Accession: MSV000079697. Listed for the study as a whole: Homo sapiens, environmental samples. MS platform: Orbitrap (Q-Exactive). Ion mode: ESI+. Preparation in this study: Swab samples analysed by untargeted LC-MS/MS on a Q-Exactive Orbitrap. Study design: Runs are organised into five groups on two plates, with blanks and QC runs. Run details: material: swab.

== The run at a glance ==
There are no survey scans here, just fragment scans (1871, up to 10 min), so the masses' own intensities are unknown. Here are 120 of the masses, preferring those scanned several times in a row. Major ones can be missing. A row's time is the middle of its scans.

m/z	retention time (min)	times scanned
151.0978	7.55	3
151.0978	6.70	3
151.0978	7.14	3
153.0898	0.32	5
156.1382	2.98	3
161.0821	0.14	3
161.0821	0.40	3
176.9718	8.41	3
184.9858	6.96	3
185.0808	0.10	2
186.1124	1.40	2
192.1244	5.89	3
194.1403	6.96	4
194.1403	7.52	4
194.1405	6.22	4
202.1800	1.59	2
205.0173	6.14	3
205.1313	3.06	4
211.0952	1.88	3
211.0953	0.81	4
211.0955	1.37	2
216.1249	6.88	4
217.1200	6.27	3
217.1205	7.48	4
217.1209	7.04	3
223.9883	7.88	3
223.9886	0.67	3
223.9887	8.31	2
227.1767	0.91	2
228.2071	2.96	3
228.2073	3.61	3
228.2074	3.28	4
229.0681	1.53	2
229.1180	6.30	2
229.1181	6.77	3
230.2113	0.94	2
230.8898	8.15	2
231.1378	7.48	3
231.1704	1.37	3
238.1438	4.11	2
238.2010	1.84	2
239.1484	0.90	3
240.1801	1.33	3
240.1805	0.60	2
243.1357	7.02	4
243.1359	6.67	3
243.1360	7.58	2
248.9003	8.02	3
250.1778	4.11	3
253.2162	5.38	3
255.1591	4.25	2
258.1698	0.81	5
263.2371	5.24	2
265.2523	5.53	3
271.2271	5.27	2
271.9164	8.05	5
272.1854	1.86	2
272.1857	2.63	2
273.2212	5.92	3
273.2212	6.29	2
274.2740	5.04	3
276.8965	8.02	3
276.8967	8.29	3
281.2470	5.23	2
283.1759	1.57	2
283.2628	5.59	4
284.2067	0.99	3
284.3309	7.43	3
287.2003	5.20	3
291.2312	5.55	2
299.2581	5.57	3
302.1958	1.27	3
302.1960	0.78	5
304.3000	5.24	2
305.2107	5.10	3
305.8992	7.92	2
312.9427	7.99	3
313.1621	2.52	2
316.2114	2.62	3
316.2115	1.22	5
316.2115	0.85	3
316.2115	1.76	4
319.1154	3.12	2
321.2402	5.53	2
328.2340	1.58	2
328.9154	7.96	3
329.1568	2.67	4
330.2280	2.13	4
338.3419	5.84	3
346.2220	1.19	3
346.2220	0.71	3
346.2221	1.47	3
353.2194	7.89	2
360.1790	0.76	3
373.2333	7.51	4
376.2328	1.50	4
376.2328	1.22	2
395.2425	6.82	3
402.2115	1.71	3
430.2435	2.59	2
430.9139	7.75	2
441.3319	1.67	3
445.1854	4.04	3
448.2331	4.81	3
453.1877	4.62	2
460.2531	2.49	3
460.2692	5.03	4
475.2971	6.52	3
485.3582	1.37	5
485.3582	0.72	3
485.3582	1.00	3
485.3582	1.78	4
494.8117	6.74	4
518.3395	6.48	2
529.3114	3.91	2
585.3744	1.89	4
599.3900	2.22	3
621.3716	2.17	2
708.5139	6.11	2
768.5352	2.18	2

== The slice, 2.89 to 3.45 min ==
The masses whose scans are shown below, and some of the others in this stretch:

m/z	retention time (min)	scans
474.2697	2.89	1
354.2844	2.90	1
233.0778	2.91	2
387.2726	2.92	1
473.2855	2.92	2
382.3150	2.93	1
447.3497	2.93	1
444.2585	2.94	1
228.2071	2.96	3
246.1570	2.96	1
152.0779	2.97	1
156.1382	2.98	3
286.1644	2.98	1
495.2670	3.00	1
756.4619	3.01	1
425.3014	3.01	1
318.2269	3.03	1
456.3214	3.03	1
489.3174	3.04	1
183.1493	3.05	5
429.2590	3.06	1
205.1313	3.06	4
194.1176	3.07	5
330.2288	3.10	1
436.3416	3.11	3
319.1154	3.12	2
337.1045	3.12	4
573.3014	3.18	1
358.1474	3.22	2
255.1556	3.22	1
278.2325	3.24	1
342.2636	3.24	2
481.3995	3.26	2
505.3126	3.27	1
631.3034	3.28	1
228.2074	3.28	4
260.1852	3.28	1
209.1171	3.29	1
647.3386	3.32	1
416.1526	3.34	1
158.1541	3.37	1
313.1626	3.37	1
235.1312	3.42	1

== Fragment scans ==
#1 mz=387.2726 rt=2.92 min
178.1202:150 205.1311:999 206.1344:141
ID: Ion formula C20H36N4NaO2+; adduct and structure open.
Fragment ions: 205.1311 C10H18N2NaO+; 178.1202 C9H17NNaO+

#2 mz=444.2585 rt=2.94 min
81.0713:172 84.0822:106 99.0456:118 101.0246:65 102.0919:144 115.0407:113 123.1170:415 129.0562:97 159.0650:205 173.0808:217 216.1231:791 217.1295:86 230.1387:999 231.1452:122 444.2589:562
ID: Best ion formula, uncertain: C22H38NO8+.
Fragment ions: 444.2589 C22H38NO8+ precursor; 230.1387 C11H20NO4+; 216.1231 C10H18NO4+; 173.0808 C8H13O4+; 159.0650 C7H11O4+; 123.1170 C9H15+; 102.0919 C5H12NO+
Candidates for C22H37NO8 [M+H]+, with the chance of each: CCOC(=O)CCC(=O)OCCN1C(C)(C)CC(OC(=O)CCC(=O)OC)CC1(C)C (in silico) 12%; other 88%

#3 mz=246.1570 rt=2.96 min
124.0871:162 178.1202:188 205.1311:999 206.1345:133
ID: Best ion formula, uncertain: C12H21N3NaO+. Another ion of the same compound would help confirm this.
Fragment ions: 205.1311 C10H18N2NaO+; 178.1202 C9H17NNaO+; 124.0871 C6H10N3+

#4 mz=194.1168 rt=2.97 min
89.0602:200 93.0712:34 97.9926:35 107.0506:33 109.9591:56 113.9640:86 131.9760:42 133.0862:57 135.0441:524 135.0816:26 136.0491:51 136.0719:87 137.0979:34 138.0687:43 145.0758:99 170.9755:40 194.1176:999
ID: Best ion formula, uncertain: C11H16NO2+.
Fragment ions: 194.1176 C11H16NO2+ precursor; 135.0816 C9H11O+; 135.0441 C8H7O2+

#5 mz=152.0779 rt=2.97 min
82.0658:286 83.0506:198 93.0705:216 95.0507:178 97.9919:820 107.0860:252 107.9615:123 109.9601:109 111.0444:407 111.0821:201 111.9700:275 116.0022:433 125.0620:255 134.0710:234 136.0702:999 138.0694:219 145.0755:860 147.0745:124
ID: Unknown.

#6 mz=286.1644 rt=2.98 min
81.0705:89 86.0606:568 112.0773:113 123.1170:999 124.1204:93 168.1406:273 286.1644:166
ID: C14H24NO5+; most likely C14H23NO5 as [M+H]+. No structure assigned.
Fragment ions: 286.1644 C14H24NO5+ precursor; 123.1170 C9H15+; 86.0606 C4H8NO+; 81.0705 C6H9+
Candidates for C14H23NO5 [M+H]+, with the chance of each: CC1(C)CC(OC(=O)CCC(=O)O)CC(C)(C)N1C=O (in silico) 21%; other 79%

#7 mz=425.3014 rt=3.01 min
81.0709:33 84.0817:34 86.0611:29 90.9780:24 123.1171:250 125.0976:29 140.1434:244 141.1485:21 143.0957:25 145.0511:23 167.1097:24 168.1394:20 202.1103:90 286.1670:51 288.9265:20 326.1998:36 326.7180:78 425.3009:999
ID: Best ion formula, uncertain: C23H41N2O5+.
Fragment ions: 425.3009 C23H41N2O5+ precursor; 286.1670 C14H24NO5+; 202.1103 C12H14N2O+•; 168.1394 C10H18NO+; 140.1434 C9H18N+; 123.1171 C9H15+; 86.0611 C4H8NO+; 84.0817 C5H10N+; 81.0709 C6H9+
Candidates for C23H40N2O5 [M+H]+, with the chance of each: CC1(C)CC(OC(=O)C(CC=O)C(=O)OC2CC(C)(C)NC(C)(C)C2)CC(C)(C)N1 14%; CC(=O)C(C(=O)OC1CC(C)(C)NC(C)(C)C1)C(=O)OC1CC(C)(C)NC(C)(C)C1 14%; other 72%

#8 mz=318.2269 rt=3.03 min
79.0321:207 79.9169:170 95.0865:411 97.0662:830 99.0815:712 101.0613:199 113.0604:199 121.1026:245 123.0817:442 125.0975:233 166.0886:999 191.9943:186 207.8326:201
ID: Ion formula C16H32NO5+; adduct and structure open. A better scan would help confirm this.

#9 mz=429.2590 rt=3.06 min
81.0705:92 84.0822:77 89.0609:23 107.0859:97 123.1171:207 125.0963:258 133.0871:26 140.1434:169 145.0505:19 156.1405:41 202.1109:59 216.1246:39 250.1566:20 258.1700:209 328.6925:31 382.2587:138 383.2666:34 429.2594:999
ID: By mass alone: 140.1434 C9H18N+, 125.0963 C8H13O+, 123.1171 C9H15+, 107.0859 C8H11+, 81.0705 C6H9+. Tentative formulas, best first: C21H37N2O7+, score 0.20.

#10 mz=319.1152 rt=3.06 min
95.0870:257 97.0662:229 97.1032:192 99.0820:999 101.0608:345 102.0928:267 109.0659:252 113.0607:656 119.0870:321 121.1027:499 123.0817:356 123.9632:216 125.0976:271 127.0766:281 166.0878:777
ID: By mass alone: 113.0607 C6H9O2+, 101.0608 C5H9O2+.

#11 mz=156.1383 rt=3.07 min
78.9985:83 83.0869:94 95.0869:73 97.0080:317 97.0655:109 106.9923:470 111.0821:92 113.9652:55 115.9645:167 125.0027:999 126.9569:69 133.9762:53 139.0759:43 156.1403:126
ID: Ion formula C9H18NO+; adduct and structure open. A better scan would help confirm this. Some main peaks are unassigned, so the spectrum may be mixed.

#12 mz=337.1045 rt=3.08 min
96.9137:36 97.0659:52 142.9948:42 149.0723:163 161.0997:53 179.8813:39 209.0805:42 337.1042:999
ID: Ion formula C18H18NaO5+; adduct and structure open. Another ion of the same compound would help confirm this.

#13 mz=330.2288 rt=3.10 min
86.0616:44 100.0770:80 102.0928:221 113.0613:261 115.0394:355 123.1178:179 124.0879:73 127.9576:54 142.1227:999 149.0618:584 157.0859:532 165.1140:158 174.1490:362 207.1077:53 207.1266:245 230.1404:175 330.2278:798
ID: Best ion formula, uncertain: C17H32NO5+. A better scan would help confirm this.
Fragment ions: 330.2278 C17H32NO5+ precursor; 174.1490 C9H20NO2+; 157.0859 C8H13O3+; 142.1227 C8H16NO+; 123.1178 C9H15+; 115.0394 C5H7O3+

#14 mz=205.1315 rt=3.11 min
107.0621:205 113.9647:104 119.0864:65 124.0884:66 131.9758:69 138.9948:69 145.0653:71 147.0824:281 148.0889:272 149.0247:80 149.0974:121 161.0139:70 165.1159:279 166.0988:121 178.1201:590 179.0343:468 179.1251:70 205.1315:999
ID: Best ion formula, uncertain: C10H18N2NaO+. A better scan would help confirm this.

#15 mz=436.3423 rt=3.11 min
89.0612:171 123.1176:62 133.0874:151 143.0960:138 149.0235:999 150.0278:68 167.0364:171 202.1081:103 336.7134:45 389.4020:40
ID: C26H46NO4+; most likely C26H42O4 as [M+NH4]+. No structure assigned. Class: Benzene and substituted derivatives. A better scan would help confirm this.
Fragment ions: 202.1081 C9H16NO4+; 149.0235 C8H5O3+; 123.1176 C9H15+
Candidates for C26H42O4 [M+NH4]+, with the chance of each: Dinonyl phthalate, CCCCCCCCCOC(=O)c1ccccc1C(=O)OCCCCCCCCC 5%; bis[(2R)-nonan-2-yl] benzene-1,4-dicarboxylate, CCCCCCCC(C)OC(=O)c1ccc(C(=O)OC(C)CCCCCCC)cc1 3%; dinonan-2-yl benzene-1,3-dicarboxylate, CCCCCCCC(C)OC(=O)c1cccc(C(=O)OC(C)CCCCCCC)c1 3%; Di(2,6-dimethyl-4-heptyl) phthalate, CC(C)CC(CC(C)C)OC(=O)c1ccccc1C(=O)OC(CC(C)C)CC(C)C 3%; other 86%

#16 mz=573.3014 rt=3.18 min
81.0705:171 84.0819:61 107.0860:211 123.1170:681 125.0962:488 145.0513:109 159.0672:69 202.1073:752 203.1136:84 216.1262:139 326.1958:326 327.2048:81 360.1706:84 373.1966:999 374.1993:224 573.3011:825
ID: By mass alone: 145.0513 C7H5N4+, 123.1170 C9H15+, 107.0860 C8H11+, 81.0705 C6H9+.

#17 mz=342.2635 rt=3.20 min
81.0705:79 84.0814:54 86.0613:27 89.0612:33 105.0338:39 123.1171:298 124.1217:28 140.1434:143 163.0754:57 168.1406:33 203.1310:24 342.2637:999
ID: Ion formula C19H36NO4+; adduct and structure open. Class: Fatty Acyls.
Fragment ions: 342.2637 C19H36NO4+ precursor; 163.0754 C10H11O2+; 140.1434 C9H18N+; 123.1171 C9H15+; 105.0338 C7H5O+; 84.0814 C5H10N+; 81.0705 C6H9+

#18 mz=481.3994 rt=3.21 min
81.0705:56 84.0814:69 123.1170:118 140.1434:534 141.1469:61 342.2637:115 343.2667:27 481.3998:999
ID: C28H52N2O4, [M+H]+: Bis(2,2,6,6-tetramethyl-4-piperidyl)sebacate or an isomer (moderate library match). CC1(C)CC(OC(=O)CCCCCCCCC(=O)OC2CC(C)(C)NC(C)(C)C2)CC(C)(C)N1.
Fragment ions: 481.3998 C28H53N2O4+ precursor; 342.2637 C19H36NO4+; 140.1434 C9H18N+; 123.1170 C9H15+; 84.0814 C5H10N+; 81.0705 C6H9+

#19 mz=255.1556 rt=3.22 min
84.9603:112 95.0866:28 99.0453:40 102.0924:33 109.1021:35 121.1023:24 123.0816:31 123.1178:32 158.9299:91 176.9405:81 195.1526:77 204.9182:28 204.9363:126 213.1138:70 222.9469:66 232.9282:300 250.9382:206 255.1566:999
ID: Likely inorganic or metal-containing ion.

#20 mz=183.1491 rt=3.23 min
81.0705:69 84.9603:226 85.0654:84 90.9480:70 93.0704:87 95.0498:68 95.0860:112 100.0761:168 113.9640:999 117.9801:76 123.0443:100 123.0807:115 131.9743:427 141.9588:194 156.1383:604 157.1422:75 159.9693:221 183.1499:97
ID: Best ion formula, uncertain: C10H19N2O+. A better scan would help confirm this. Some main peaks are unassigned, so the spectrum may be mixed.

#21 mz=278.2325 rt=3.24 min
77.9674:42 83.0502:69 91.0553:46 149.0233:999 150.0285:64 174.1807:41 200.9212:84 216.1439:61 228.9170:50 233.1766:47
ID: Best ion formula, uncertain: C14H32NO4+. Another ion of the same compound would help confirm this.

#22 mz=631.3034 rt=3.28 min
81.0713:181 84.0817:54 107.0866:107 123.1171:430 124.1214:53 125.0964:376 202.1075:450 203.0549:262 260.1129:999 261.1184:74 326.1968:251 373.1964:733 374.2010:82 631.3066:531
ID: By mass alone: 125.0964 C8H13O+, 123.1171 C9H15+, 84.0817 C5H10N+.

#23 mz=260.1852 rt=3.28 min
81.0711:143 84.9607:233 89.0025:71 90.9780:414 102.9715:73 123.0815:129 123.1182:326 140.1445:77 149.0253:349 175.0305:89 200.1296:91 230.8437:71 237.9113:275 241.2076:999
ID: Best ion formula, uncertain: C13H26NO4+. A better scan would help confirm this. Some main peaks are unassigned, so the spectrum may be mixed.

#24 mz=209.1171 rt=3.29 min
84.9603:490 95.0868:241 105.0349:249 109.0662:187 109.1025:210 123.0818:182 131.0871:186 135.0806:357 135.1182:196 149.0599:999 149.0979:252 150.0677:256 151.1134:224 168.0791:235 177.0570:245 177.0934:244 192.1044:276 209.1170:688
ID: Ion formula C12H17O3+; adduct and structure open. A better scan would help confirm this.

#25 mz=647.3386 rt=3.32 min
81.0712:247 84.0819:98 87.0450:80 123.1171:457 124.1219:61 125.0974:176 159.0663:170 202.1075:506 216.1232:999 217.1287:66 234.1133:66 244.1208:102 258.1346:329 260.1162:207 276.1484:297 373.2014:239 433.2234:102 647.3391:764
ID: By mass alone: 123.1171 C9H15+, 87.0450 C4H7O2+.

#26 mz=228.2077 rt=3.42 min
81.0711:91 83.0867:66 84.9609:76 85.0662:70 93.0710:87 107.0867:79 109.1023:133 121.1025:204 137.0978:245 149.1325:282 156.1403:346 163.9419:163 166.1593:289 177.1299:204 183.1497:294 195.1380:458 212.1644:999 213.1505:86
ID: Best ion formula, uncertain: C12H26N3O+. This spectrum alone may not be enough to confirm it.

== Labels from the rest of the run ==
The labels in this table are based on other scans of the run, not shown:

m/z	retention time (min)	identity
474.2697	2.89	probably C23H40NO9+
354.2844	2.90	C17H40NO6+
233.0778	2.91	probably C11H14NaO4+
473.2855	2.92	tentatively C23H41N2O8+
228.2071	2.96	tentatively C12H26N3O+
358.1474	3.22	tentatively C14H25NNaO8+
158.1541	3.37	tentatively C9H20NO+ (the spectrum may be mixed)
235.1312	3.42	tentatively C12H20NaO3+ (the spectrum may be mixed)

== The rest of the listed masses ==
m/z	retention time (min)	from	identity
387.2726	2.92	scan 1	C20H36N4NaO2+
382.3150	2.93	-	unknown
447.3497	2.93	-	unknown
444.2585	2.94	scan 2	tentatively C22H38NO8+
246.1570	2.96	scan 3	tentatively C12H21N3NaO+
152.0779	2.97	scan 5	unknown
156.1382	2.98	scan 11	probably C9H18NO+ (the spectrum may be mixed)
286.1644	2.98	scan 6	probably C14H23NO5 [M+H]+
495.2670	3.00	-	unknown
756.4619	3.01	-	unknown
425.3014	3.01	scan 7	tentatively C23H41N2O5+
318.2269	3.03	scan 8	probably C16H32NO5+
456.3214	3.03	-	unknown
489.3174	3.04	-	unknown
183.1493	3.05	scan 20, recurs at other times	tentatively C10H19N2O+ (the spectrum may be mixed) (perhaps background, or a peak's tail)
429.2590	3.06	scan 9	unknown
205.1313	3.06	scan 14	tentatively C10H18N2NaO+
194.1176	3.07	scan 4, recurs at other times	tentatively C11H16NO2+ (perhaps background, or a peak's tail)
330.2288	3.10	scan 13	tentatively C17H32NO5+
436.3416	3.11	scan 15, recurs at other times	probably C26H42O4 [M+NH4]+ (perhaps background, or a peak's tail)
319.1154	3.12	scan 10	unknown
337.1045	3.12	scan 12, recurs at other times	probably C18H18NaO5+ (perhaps background, or a peak's tail)
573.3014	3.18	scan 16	unknown
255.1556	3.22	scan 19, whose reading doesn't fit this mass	unknown
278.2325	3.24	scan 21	tentatively C14H32NO4+
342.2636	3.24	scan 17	C19H36NO4+
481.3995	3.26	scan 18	tentatively Bis(2,2,6,6-tetramethyl-4-piperidyl)sebacate or an isomer, C28H52N2O4 [M+H]+, usually a lab contaminant
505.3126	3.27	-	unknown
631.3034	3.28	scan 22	unknown
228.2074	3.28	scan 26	tentatively C12H26N3O+
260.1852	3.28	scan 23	tentatively C13H26NO4+ (the spectrum may be mixed)
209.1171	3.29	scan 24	probably C12H17O3+
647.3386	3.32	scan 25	unknown
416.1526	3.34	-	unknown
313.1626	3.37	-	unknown